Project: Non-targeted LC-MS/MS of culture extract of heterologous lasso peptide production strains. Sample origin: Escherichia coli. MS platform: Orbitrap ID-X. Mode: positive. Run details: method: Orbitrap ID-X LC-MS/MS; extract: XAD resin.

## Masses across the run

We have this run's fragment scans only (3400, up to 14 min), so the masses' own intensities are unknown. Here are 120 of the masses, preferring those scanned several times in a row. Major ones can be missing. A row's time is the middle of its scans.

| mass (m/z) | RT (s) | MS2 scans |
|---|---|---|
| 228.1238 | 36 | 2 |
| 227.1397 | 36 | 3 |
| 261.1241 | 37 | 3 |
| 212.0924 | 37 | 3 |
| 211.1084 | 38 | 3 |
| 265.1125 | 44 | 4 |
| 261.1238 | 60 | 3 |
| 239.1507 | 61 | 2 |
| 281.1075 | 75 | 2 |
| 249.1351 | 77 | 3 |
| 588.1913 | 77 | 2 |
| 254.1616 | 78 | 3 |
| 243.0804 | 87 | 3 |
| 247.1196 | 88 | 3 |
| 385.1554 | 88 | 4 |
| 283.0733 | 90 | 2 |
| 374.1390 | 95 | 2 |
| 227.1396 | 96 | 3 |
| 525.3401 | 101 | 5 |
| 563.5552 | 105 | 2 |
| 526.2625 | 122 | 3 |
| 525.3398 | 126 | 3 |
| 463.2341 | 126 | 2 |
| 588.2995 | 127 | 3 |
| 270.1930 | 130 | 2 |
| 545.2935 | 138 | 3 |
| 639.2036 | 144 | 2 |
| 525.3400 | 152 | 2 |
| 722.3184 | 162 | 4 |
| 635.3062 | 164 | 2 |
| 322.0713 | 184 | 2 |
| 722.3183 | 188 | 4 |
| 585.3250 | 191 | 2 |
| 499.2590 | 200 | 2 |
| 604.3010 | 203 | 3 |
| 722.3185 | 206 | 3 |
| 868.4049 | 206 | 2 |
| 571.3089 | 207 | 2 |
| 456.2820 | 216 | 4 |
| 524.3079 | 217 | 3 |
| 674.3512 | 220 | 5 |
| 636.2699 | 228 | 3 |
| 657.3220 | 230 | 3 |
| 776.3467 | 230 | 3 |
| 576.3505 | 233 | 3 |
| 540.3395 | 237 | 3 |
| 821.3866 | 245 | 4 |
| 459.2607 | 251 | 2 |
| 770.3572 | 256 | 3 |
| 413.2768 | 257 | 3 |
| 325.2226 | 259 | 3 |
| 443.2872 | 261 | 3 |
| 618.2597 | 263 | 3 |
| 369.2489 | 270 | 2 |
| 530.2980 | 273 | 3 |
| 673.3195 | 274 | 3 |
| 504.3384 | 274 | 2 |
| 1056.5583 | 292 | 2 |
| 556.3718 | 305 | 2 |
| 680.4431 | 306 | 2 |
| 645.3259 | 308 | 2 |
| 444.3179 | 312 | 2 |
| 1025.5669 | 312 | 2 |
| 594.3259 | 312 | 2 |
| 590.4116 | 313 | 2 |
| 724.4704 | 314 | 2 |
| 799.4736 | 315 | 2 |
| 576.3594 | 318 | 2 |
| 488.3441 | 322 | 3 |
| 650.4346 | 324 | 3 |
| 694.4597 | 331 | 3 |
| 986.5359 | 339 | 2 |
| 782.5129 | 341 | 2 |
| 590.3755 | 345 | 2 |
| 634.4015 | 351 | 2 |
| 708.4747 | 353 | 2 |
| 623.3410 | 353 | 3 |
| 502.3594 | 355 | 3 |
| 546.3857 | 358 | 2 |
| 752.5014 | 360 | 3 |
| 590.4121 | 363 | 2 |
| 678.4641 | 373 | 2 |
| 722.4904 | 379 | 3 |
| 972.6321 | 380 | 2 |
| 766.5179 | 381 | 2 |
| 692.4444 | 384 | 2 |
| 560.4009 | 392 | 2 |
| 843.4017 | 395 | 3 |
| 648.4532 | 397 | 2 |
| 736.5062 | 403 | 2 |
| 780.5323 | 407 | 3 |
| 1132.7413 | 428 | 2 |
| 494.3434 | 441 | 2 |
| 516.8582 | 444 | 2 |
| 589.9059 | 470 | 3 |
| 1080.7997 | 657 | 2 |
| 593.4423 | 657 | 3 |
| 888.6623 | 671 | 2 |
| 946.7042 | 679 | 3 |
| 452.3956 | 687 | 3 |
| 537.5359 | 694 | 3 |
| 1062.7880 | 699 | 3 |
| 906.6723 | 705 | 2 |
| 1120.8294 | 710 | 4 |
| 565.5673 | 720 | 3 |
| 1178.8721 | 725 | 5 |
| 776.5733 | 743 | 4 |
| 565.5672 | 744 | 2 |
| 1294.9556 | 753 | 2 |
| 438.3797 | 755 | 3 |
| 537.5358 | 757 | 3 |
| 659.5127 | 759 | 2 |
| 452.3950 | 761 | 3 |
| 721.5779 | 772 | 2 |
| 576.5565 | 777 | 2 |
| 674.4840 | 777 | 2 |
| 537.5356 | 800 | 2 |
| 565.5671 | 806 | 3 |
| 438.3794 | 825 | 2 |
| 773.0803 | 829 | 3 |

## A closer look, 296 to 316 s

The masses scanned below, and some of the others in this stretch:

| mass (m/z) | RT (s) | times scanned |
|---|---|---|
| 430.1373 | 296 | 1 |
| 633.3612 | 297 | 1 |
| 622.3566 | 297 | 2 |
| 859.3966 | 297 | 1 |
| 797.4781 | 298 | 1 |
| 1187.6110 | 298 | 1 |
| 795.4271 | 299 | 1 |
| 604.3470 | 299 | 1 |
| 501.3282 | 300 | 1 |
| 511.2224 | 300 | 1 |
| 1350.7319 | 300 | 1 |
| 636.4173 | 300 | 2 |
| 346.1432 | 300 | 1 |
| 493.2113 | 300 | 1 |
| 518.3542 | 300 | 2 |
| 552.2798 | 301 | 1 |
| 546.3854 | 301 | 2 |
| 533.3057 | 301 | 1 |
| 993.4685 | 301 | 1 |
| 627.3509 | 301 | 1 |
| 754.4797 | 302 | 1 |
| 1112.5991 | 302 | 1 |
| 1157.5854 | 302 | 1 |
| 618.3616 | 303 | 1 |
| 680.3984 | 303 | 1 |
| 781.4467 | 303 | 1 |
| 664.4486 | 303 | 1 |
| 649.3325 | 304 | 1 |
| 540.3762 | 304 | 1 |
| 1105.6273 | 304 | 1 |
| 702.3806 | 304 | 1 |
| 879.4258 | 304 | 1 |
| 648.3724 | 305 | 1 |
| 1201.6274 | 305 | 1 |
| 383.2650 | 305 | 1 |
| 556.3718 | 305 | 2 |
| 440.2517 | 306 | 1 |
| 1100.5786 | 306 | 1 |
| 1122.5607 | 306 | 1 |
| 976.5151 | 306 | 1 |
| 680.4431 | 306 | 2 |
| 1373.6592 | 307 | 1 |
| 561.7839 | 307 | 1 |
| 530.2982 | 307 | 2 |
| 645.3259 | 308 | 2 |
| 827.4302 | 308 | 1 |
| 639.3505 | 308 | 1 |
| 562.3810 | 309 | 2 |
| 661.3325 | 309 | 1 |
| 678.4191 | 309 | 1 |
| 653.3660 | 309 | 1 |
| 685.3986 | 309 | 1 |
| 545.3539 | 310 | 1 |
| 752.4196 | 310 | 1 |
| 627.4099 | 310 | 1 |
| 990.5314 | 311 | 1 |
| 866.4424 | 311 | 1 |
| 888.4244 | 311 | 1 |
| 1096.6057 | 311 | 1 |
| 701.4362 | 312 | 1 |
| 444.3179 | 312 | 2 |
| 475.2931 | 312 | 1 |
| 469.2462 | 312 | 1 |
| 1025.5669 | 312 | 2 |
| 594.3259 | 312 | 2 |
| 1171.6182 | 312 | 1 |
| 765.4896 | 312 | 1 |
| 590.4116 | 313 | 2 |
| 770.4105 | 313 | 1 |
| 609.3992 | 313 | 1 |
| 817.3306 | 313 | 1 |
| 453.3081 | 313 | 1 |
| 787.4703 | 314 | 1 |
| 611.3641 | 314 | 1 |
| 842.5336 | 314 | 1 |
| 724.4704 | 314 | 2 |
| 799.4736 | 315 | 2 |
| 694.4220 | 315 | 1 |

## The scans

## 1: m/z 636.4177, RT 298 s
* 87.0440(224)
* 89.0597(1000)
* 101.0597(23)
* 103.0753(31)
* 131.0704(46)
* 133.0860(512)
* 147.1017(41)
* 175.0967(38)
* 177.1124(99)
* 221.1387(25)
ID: C28H62NO14+; most likely C28H58O14 as [M+NH4]+. No structure assigned.
Structure candidates for C28H58O14 [M+NH4]+, most likely first:
  CCOCCOCCOCCOCCOCCOCCOCCOCCOCCOCCOCCOCCOCCO (0.19)
  OCCOCCOCCOCCOCCOCCOCCCCOCCOCCOCCOCCOCCOCCO (in silico) (0.13)
  other (0.68)
Fragment ions:
  177.1124: C8H17O4+
  147.1017: C7H15O3+
  131.0704: C6H11O3+
  89.0597: C4H9O2+
  87.0440: C4H7O2+

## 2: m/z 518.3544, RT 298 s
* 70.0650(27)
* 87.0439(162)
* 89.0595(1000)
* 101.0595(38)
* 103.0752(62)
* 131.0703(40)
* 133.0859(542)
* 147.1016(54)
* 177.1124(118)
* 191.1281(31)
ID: C23H52NO11+; most likely C23H48O11 as [M+NH4]+. No structure assigned. Likely class: Organooxygen compounds.
Fragment ions:
  177.1124: C8H17O4+
  147.1016: C7H15O3+
  131.0703: C6H11O3+
  103.0752: C5H11O2+
  89.0595: C4H9O2+
  87.0439: C4H7O2+

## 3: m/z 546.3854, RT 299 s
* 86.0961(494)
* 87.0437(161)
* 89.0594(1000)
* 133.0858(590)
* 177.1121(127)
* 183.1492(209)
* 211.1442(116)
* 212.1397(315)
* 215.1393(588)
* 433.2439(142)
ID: Ion formula C25H56NO11+; adduct and structure open. This scan alone may not settle the call.
Fragment ions:
  177.1121: C8H17O4+
  89.0594: C4H9O2+
  87.0437: C4H7O2+

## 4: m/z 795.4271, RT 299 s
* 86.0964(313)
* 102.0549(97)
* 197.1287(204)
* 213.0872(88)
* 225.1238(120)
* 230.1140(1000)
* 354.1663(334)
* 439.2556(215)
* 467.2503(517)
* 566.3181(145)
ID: C36H59N8O12+; most likely C36H58N8O12 as [M+H]+. No structure assigned.
Structure candidates for C36H58N8O12 [M+H]+, most likely first:
  CCC(C)C(NC(=O)C(CCC(=O)O)NC(=O)C(CC(C)C)NC(=O)C1CCC(=O)N1)C(=O)NC(C(=O)N1CCCC1C(=O)NC(CC(N)=O)C(=O)O)C(C)C (in silico) (0.08)
  CCC(C)C(NC(=O)C1CCC(=O)N1)C(=O)NC(CCC(=O)O)C(=O)NC(C(=O)NC(C(=O)N1CCCC1C(=O)NC(CC(N)=O)C(=O)O)C(C)C)C(C)CC (in silico) (0.03)
  other (0.89)
Fragment ions:
  225.1238: C11H17N2O3+
  213.0872: C9H13N2O4+
  197.1287: C10H17N2O2+
  102.0549: C4H8NO2+
  86.0964: C5H12N+

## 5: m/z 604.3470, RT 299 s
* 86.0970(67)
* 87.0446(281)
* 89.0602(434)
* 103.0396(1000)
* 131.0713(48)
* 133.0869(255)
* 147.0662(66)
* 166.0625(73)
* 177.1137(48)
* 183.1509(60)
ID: Ion formula C29H46N7O7+; adduct and structure open. Likely class: Polypeptides. This scan alone may not settle the call.
Fragment ions:
  131.0713: C6H11O3+
  103.0396: C4H7O3+
  87.0446: C4H7O2+
  86.0970: C5H12N+

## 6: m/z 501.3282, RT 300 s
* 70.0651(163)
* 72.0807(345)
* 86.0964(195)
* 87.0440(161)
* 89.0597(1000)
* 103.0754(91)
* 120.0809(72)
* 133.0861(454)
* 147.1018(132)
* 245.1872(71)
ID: Appears at about the same time as scan 2, and the two masses fit one molecule, C23H48O11, as [M+NH4]+ there and [M+H]+ here. Without that clue: Low-mass fragments fit 147.1018 C7H15O3+, 120.0809 C8H10N+, 103.0754 C5H11O2+, 89.0597 C4H9O2+, 87.0440 C4H7O2+, 86.0964 C5H12N+, 72.0807 C4H10N+, 70.0651 C4H8N+. Possible markers: 89.0597 (polyethylene glycol unit), 86.0964 (leucine or isoleucine immonium), 70.0651 (proline immonium). No formula scored well. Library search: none.

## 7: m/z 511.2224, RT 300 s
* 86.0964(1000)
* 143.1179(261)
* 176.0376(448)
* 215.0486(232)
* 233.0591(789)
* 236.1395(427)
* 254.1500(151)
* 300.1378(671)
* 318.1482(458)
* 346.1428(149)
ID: Low-mass fragments fit 143.1179 C7H15N2O+, 86.0964 C5H12N+. Possible markers: 86.0964 (leucine or isoleucine immonium). Candidate ion formulas, none certain: C23H35N4O7S+, score 0.23. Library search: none.

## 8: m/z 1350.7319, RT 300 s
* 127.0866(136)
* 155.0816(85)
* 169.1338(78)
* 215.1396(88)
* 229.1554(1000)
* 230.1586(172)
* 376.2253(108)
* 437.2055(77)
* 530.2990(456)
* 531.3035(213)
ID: Low-mass fragments fit 169.1338 C9H17N2O+, 155.0816 C7H11N2O2+, 127.0866 C6H11N2O+. No formula scored well. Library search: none.

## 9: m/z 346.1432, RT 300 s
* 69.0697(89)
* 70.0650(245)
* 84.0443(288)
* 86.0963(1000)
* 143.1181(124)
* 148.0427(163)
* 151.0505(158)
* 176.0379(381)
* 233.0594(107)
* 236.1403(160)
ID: Candidate ion formulas, none certain: C14H24N3O5S+, score 0.78. The first would be C14H23N3O5S as [M+H]+. Assuming C14H24N3O5S+: assigned product ions: 236.1403 C12H18N3O2+, 233.0594 C8H13N2O4S+, 176.0379 C6H10NO3S+, 151.0505 C7H7N2O2+, 148.0427 C5H10NO2S+, 143.1181 C7H15N2O+, 86.0963 C5H12N+, 84.0443 C4H6NO+, 70.0650 C4H8N+, 69.0697 C5H9+. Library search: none.

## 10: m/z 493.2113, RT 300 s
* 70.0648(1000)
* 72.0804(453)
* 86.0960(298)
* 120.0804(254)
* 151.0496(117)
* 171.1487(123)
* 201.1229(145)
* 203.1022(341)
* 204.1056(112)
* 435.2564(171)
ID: Low-mass fragments fit 120.0804 C8H10N+, 86.0960 C5H12N+, 72.0804 C4H10N+, 70.0648 C4H8N+. Possible markers: 120.0804 (phenylalanine immonium), 86.0960 (leucine or isoleucine immonium), 70.0648 (proline immonium). No formula scored well. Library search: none.

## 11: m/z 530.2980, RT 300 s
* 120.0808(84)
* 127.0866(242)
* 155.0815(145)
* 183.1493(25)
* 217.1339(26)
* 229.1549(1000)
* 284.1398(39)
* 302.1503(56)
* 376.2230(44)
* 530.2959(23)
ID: C27H40N5O6+; most likely C27H39N5O6 as [M+H]+. No structure assigned.
Structure candidates for C27H39N5O6 [M+H]+, most likely first:
  CCC(C)C(NC(=O)C1CCCN1C(=O)C(Cc1ccccc1)NC(=O)C1CCCN1C(=O)CN)C(=O)O (0.49)
  CC(C)CC(NC(=O)C1CCCN1C(=O)C(Cc1ccccc1)NC(=O)C1CCCN1C(=O)CN)C(=O)O (0.21)
  other (0.30)
Fragment ions:
  530.2959: C27H40N5O6+ (precursor)
  376.2230: C20H30N3O4+
  302.1503: C16H20N3O3+
  229.1549: C11H21N2O3+
  155.0815: C7H11N2O2+
  127.0866: C6H11N2O+
  120.0808: C8H10N+

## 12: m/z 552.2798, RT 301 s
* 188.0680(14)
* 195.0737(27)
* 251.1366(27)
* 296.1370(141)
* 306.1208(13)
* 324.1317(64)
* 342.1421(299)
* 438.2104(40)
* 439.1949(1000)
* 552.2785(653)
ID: Tentatively CC(C)CC(NC(=O)C1CCCN1C(=O)C(Cc1ccccc1)NC(=O)C1CCCN1C(=O)CN)C(=O)O or a related isomer (C27H39N5O6, [M+Na]+).
Fragment ions:
  552.2785: C27H39N5NaO6+ (precursor)
  439.1949: C21H28N4NaO5+
  438.2104: C21H29N5NaO4+
  296.1370: C15H19N3NaO2+

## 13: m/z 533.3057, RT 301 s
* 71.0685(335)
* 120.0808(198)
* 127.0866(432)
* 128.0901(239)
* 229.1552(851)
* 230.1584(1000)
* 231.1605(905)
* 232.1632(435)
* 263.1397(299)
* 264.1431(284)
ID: Ion formula probably C24H42N6NaO6+. Another ion of the same compound would help confirm this.
Fragment ions:
  264.1431: C10H19N5NaO2+
  231.1605: C13H19N4+
  230.1584: C7H21N5NaO2+
  229.1552: C11H21N2O3+
  127.0866: C6H11N2O+
  120.0808: C8H10N+

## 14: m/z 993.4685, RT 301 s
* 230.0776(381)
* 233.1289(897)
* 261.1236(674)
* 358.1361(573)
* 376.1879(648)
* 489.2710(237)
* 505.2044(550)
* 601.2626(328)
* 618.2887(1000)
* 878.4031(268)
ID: C47H65N10O14+; most likely C47H64N10O14 as [M+H]+. No structure assigned.
Fragment ions:
  878.4031: C42H56N9O12+
  261.1236: C14H17N2O3+
  233.1289: C13H17N2O2+
  230.0776: C8H12N3O5+

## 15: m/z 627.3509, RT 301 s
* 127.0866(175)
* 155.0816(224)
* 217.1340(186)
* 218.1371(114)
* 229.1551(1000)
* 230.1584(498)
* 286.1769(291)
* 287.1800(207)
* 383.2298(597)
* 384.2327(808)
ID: Tentatively Isoleucine, L-prolyl-phenylalanyl-prolylglycyl-prolyl-, CCC(C)C(NC(=O)C1CCCN1C(=O)CNC(=O)C1CCCN1C(=O)C(Cc1ccccc1)NC(=O)C1CCCN1)C(=O)O or a related isomer (C32H46N6O7, [M+H]+).
Fragment ions:
  384.2327: C27H30NO+
  383.2298: C18H31N4O5+
  287.1800: C22H23+
  286.1769: C13H24N3O4+
  229.1551: C11H21N2O3+
  217.1340: C13H17N2O+
  155.0816: C7H11N2O2+
  127.0866: C6H11N2O+

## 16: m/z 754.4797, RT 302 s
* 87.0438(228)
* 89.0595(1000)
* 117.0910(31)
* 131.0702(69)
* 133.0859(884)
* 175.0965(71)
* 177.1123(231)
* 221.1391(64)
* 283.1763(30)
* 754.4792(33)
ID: Tentatively OCCCOCCOCCOCCOCCOCCOCCOCCOCCOCCOCCOCCOCCOCCOCCOCCO or a related isomer (C33H68O17, [M+NH4]+).
Fragment ions:
  754.4792: C33H72NO17+ (precursor)
  221.1391: C10H21O5+
  177.1123: C8H17O4+
  175.0965: C8H15O4+
  131.0702: C6H11O3+
  89.0595: C4H9O2+
  87.0438: C4H7O2+

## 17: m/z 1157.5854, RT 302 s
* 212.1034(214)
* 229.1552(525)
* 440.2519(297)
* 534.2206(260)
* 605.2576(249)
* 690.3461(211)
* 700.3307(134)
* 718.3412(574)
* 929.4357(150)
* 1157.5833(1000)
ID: Ion formula probably C53H81N12O17+.
Fragment ions:
  1157.5833: C53H81N12O17+ (precursor)
  229.1552: C11H21N2O3+
  212.1034: C9H14N3O3+

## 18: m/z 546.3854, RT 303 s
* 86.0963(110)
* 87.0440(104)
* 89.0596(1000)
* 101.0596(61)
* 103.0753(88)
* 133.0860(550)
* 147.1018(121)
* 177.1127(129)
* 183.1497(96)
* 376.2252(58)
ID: C25H56NO11+; most likely C25H52O11 as [M+NH4]+. No structure assigned.
Fragment ions:
  177.1127: C8H17O4+
  147.1018: C7H15O3+
  103.0753: C5H11O2+
  101.0596: C5H9O2+
  89.0596: C4H9O2+
  87.0440: C4H7O2+

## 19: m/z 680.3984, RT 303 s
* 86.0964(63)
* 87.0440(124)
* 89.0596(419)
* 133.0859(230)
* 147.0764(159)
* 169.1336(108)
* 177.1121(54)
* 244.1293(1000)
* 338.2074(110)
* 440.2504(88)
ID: C32H54N7O9+; most likely C32H53N7O9 as [M+H]+. No structure assigned. This scan alone may not settle the call.
Fragment ions:
  440.2504: C20H34N5O6+
  338.2074: C17H28N3O4+
  244.1293: C10H18N3O4+
  169.1336: C9H17N2O+
  147.0764: C5H11N2O3+
  87.0440: C4H7O2+
  86.0964: C5H12N+

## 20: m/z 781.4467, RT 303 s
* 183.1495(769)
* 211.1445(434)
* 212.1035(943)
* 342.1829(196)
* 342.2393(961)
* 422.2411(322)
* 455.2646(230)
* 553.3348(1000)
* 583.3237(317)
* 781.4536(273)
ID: No formula scored well. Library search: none.

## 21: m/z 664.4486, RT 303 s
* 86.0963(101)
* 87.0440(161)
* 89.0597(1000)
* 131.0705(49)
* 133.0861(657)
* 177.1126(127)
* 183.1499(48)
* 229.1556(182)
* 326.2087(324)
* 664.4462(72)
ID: Ion formula probably C30H66NO14+.
Fragment ions:
  664.4462: C30H66NO14+ (precursor)
  326.2087: C18H30O5+•
  177.1126: C8H17O4+
  131.0705: C6H11O3+
  89.0597: C4H9O2+
  87.0440: C4H7O2+

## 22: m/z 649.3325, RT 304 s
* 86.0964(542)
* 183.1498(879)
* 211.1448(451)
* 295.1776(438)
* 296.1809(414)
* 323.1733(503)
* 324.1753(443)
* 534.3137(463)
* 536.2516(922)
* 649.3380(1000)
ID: Comes out with scan 15, and the two masses fit one molecule, C32H46N6O7, as [M+H]+ there and [M+Na]+ here. From this scan alone: Low-mass fragments fit 86.0964 C5H12N+. Possible markers: 86.0964 (leucine or isoleucine immonium). No formula scored well. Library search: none.

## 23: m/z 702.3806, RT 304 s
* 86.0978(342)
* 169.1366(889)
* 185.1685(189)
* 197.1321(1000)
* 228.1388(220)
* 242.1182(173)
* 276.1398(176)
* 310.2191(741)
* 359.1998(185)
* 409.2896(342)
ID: Appears at about the same time as scan 19, and together they fit one molecule, C32H53N7O9, as [M+H]+ there and [M+Na]+ here. That would make the ion C32H53N7NaO9+.
Fragment ions:
  310.2191: C10H28N7O4+
  242.1182: C15H16NO2+
  228.1388: C15H18NO+
  197.1321: C15H17+

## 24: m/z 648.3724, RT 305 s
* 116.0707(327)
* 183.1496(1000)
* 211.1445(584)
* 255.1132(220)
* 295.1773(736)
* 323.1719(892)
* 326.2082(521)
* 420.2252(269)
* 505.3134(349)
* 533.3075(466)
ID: C31H50N7O8+; most likely C31H49N7O8 as [M+H]+. No structure assigned. Likely class: Polypeptides.
Fragment ions:
  533.3075: C26H41N6O6+
  505.3134: C25H41N6O5+
  420.2252: C20H30N5O5+
  323.1719: C15H23N4O4+
  295.1773: C14H23N4O3+
  255.1132: C15H15N2O2+
  211.1445: C11H19N2O2+
  183.1496: C10H19N2O+
  116.0707: C5H10NO2+

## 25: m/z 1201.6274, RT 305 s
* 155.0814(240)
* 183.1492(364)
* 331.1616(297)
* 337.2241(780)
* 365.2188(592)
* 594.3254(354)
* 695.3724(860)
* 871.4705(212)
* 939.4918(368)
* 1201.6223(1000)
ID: Tentatively CCC(C)C(NC(=O)C1CCCN1C(=O)CNC(=O)C1CCCN1C(=O)C(Cc1ccccc1)NC(=O)C1CCCN1C(=O)C(N)Cc1ccc(O)cc1)C(=O)N1CCCC1C(=O)NC(CC(N)=O)C(=O)NC(CO)C(=O)NC(CC(C)C)C(=O)O or a related isomer (C59H84N12O15, [M+H]+).
Fragment ions:
  1201.6223: C59H85N12O15+ (precursor)
  337.2241: C17H29N4O3+
  183.1492: C10H19N2O+
  155.0814: C7H11N2O2+

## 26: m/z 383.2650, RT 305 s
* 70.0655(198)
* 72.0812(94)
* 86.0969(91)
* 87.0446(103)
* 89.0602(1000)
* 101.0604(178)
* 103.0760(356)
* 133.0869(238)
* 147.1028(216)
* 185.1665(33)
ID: Low-mass fragments fit 103.0760 C5H11O2+, 101.0604 C5H9O2+, 89.0602 C4H9O2+, 87.0446 C4H7O2+, 86.0969 C5H12N+, 72.0812 C4H10N+, 70.0655 C4H8N+. Possible markers: 89.0602 (polyethylene glycol unit), 70.0655 (proline immonium). No formula scored well. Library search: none.

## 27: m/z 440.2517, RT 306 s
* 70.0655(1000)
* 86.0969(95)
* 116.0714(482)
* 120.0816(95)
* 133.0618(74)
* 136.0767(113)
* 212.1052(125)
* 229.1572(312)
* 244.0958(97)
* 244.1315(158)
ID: C20H34N5O6+; most likely C20H33N5O6 as [M+H]+. No structure assigned.
Fragment ions:
  229.1572: C14H19N3+•
  136.0767: C8H10NO+
  133.0618: C4H9N2O3+
  120.0816: C8H10N+
  116.0714: C5H10NO2+
  86.0969: C5H12N+
  70.0655: C4H8N+

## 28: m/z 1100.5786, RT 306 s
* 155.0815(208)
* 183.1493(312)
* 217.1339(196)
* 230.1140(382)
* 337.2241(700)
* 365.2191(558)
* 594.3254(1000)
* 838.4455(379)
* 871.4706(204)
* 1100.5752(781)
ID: Ion formula C55H78N11O13+; adduct and structure open.
Fragment ions:
  1100.5752: C55H78N11O13+ (precursor)
  337.2241: C17H29N4O3+
  217.1339: C13H17N2O+
  183.1493: C10H19N2O+
  155.0815: C7H11N2O2+

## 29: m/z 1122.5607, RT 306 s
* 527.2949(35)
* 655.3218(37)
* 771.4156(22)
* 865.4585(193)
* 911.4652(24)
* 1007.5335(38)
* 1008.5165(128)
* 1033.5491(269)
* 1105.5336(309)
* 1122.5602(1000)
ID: Tentatively CCC(C)C(NC(=O)C1CCCN1C(=O)CNC(=O)C1CCCN1C(=O)C(Cc1ccccc1)NC(=O)C1CCCN1C(=O)C(Cc1ccc(O)cc1)NC(=O)C(N)C(C)C)C(=O)N1CCCC1C(=O)NC(CC(N)=O)C(=O)O or a related isomer (C55H77N11O13, [M+Na]+). Another ion of the same compound would help confirm this.
Fragment ions:
  1122.5602: C55H77N11NaO13+ (precursor)
  1105.5336: C55H74N10NaO13+ (loss of NH3)

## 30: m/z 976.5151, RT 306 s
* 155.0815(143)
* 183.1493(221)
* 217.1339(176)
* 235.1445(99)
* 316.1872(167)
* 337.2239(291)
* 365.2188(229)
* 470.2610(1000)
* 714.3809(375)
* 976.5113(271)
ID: C49H70N9O12+; most likely C49H69N9O12 as [M+H]+. No structure assigned.
Fragment ions:
  976.5113: C49H70N9O12+ (precursor)
  337.2239: C17H29N4O3+
  235.1445: C13H19N2O2+
  217.1339: C13H17N2O+
  183.1493: C10H19N2O+
  155.0815: C7H11N2O2+

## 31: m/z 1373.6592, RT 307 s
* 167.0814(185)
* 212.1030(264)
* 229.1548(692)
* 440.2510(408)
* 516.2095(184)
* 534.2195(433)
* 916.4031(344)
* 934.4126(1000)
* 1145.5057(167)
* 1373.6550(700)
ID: Low-mass fragments fit 167.0814 C8H11N2O2+. No formula scored well. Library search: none.

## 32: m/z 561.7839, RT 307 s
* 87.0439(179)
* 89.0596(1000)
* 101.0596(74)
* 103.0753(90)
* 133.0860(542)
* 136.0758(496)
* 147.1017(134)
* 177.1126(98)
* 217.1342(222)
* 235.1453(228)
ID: Low-mass fragments fit 147.1017 C7H15O3+, 136.0758 C8H10NO+, 103.0753 C5H11O2+, 101.0596 C5H9O2+, 89.0596 C4H9O2+, 87.0439 C4H7O2+. Possible markers: 136.0758 (tyrosine immonium), 89.0596 (polyethylene glycol unit). No formula scored well. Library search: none.

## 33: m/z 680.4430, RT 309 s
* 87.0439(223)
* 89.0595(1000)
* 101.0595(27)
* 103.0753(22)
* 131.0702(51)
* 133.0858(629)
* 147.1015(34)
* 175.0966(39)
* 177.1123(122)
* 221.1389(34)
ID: Tentatively OCCOCCOCCOCCOCCOCCOCCCCOCCOCCOCCOCCOCCOCCOCCO or a related isomer (C30H62O15, [M+NH4]+).
Fragment ions:
  177.1123: C8H17O4+
  131.0702: C6H11O3+
  89.0595: C4H9O2+
  87.0439: C4H7O2+

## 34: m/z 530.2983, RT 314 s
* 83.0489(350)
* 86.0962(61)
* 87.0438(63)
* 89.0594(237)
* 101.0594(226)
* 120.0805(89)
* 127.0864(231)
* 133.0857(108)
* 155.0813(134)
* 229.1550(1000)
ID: Tentatively CCC(C)C(NC(=O)C1CCCN1C(=O)C(Cc1ccccc1)NC(=O)C1CCCN1C(=O)CN)C(=O)O or a related isomer (C27H39N5O6, [M+H]+).
Fragment ions:
  229.1550: C11H21N2O3+
  155.0813: C7H11N2O2+
  127.0864: C6H11N2O+
  120.0805: C8H10N+
  101.0594: C5H9O2+
  87.0438: C4H7O2+
  86.0962: C5H12N+
  83.0489: C5H7O+

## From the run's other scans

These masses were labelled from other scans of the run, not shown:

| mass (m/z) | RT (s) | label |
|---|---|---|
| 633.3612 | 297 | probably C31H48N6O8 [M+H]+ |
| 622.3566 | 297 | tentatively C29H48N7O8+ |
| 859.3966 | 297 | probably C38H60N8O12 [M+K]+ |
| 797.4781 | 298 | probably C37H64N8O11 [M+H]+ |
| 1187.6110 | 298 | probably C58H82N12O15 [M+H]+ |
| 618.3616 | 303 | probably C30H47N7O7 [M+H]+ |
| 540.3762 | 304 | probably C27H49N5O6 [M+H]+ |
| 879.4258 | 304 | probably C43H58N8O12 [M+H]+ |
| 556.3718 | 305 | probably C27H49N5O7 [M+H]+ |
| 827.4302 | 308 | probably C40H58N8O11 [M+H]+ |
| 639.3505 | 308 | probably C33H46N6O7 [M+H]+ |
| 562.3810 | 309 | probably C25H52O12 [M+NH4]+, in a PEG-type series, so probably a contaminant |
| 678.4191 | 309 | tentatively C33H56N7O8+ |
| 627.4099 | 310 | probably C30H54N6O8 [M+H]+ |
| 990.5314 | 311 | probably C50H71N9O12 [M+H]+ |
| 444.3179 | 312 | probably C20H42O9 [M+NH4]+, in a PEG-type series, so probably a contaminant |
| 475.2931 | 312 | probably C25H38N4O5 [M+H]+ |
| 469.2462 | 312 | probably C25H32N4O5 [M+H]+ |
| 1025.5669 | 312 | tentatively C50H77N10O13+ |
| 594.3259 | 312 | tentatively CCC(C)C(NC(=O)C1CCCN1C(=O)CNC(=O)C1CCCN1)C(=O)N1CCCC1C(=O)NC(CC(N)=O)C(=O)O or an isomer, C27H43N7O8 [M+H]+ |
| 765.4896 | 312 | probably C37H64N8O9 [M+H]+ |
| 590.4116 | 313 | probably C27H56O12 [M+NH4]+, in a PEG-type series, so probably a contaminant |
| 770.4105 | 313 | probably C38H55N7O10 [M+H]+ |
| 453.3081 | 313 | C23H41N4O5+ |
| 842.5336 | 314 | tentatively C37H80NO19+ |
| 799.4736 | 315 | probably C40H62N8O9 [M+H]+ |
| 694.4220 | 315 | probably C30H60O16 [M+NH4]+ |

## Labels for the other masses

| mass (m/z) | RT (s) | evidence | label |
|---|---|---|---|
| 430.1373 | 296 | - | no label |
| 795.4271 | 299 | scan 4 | probably C36H58N8O12 [M+H]+ |
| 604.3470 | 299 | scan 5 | probably C29H46N7O7+ |
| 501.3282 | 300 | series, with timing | probably [M+H]+ of the molecule that gives 518.3542 (C23H48O11), in a PEG-type series, so probably a contaminant |
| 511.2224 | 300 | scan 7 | no label |
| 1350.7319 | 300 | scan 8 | no label |
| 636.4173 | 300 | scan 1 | probably C28H58O14 [M+NH4]+, in a PEG-type series, so probably a contaminant |
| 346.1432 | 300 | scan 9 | no label |
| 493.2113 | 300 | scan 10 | no label |
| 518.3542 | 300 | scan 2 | probably C23H48O11 [M+NH4]+, in a PEG-type series, so probably a contaminant |
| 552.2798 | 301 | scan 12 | tentatively CC(C)CC(NC(=O)C1CCCN1C(=O)C(Cc1ccccc1)NC(=O)C1CCCN1C(=O)CN)C(=O)O or an isomer, C27H39N5O6 [M+Na]+ |
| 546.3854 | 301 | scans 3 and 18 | probably C25H52O11 [M+NH4]+, in a PEG-type series, so probably a contaminant |
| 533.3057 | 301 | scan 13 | tentatively C24H42N6NaO6+ |
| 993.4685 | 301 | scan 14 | probably C47H64N10O14 [M+H]+ |
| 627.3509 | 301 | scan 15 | tentatively Isoleucine, L-prolyl-phenylalanyl-prolylglycyl-prolyl- or an isomer, C32H46N6O7 [M+H]+ |
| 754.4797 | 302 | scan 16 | tentatively OCCCOCCOCCOCCOCCOCCOCCOCCOCCOCCOCCOCCOCCOCCOCCOCCO or an isomer, C33H68O17 [M+NH4]+, usually a lab contaminant |
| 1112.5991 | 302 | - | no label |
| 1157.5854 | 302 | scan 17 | tentatively C53H81N12O17+ |
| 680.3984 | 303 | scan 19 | probably C32H53N7O9 [M+H]+ |
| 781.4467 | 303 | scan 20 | no label |
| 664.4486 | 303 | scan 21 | tentatively C30H66NO14+ |
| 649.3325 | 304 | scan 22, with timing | probably [M+Na]+ of the molecule that gives 627.3509 (C32H46N6O7) |
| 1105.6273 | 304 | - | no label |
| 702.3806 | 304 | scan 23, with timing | probably [M+Na]+ of the molecule that gives 680.3984 (C32H53N7O9) |
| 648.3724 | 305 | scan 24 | probably C31H49N7O8 [M+H]+ |
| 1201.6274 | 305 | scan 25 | tentatively CCC(C)C(NC(=O)C1CCCN1C(=O)CNC(=O)C1CCCN1C(=O)C(Cc1ccccc1)NC(=O)C1CCCN1C(=O)C(N)Cc1ccc(O)cc1)C(=O)N1CCCC1C(=O)NC(CC(N)=O)C(=O)NC(CO)C(=O)NC(CC(C)C)C(=O)O or an isomer, C59H84N12O15 [M+H]+ |
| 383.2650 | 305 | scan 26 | no label |
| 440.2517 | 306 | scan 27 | probably C20H33N5O6 [M+H]+ |
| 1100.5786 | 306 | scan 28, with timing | probably [M+H]+ of the molecule that gives 1122.5607 (C55H77N11O13) |
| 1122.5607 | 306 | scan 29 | tentatively CCC(C)C(NC(=O)C1CCCN1C(=O)CNC(=O)C1CCCN1C(=O)C(Cc1ccccc1)NC(=O)C1CCCN1C(=O)C(Cc1ccc(O)cc1)NC(=O)C(N)C(C)C)C(=O)N1CCCC1C(=O)NC(CC(N)=O)C(=O)O or an isomer, C55H77N11O13 [M+Na]+ |
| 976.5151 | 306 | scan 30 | probably C49H69N9O12 [M+H]+ |
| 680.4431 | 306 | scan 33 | tentatively OCCOCCOCCOCCOCCOCCOCCCCOCCOCCOCCOCCOCCOCCOCCO or an isomer, C30H62O15 [M+NH4]+, usually a lab contaminant |
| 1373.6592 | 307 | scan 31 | no label |
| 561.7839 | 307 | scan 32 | no label |
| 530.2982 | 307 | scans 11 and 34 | tentatively CCC(C)C(NC(=O)C1CCCN1C(=O)C(Cc1ccccc1)NC(=O)C1CCCN1C(=O)CN)C(=O)O or an isomer, C27H39N5O6 [M+H]+ |
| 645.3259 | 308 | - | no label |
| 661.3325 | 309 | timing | probably [M+Na]+ of the molecule that gives 639.3505 (C33H46N6O7) |
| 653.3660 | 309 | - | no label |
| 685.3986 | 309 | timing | probably [M+Na]+ of the molecule that gives 680.4431 (C30H62O15), usually a lab contaminant |
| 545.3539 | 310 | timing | probably [M+H]+ of the molecule that gives 562.3810 (C25H52O12), in a PEG-type series, so probably a contaminant |
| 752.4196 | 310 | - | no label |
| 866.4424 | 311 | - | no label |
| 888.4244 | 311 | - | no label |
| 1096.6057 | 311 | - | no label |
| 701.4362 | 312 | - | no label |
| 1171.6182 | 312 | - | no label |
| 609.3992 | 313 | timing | probably [M+H-H2O]+ of the molecule that gives 627.4099 (C30H54N6O8) |
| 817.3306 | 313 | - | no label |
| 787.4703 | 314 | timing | probably [M+Na]+ of the molecule that gives 765.4896 (C37H64N8O9) |
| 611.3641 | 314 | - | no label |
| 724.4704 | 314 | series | probably an ethoxylated polymer, in a series with steps of C2H4O |

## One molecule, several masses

- At 300 s, 2 masses probably come from one molecule, C23H48O11, in a PEG-type series, so probably a contaminant: 518.3542 [M+NH4]+ and 501.3282 [M+H]+.
- At 301 s, 2 masses probably come from one molecule, tentatively Isoleucine, L-prolyl-phenylalanyl-prolylglycyl-prolyl- or an isomer (C32H46N6O7): 627.3509 [M+H]+ and 649.3325 [M+Na]+.
- At 303 s, 2 masses probably come from one molecule, C32H53N7O9: 680.3984 [M+H]+ and 702.3806 [M+Na]+.
- At 306 s, 2 masses probably come from one molecule, tentatively CCC(C)C(NC(=O)C1CCCN1C(=O)CNC(=O)C1CCCN1C(=O)C(Cc1ccccc1)NC(=O)C1CCCN1C(=O)C(Cc1ccc(O)cc1)NC(=O)C(N)C(C)C)C(=O)N1CCCC1C(=O)NC(CC(N)=O)C(=O)O or an isomer (C55H77N11O13): 1122.5607 [M+Na]+ and 1100.5786 [M+H]+.
- At 306 s, 2 masses probably come from one molecule, tentatively OCCOCCOCCOCCOCCOCCOCCCCOCCOCCOCCOCCOCCOCCOCCO or an isomer (C30H62O15), usually a lab contaminant: 680.4431 [M+NH4]+ and 685.3986 [M+Na]+.
- At 308 s, 2 masses probably come from one molecule, C33H46N6O7: 639.3505 [M+H]+ and 661.3325 [M+Na]+.
- At 309 s, 2 masses probably come from one molecule, C25H52O12, in a PEG-type series, so probably a contaminant: 562.3810 [M+NH4]+ and 545.3539 [M+H]+.
- At 310 s, 2 masses probably come from one molecule, C30H54N6O8: 627.4099 [M+H]+ and 609.3992 [M+H-H2O]+.
- At 312 s, 2 masses probably come from one molecule, C37H64N8O9: 765.4896 [M+H]+ and 787.4703 [M+Na]+.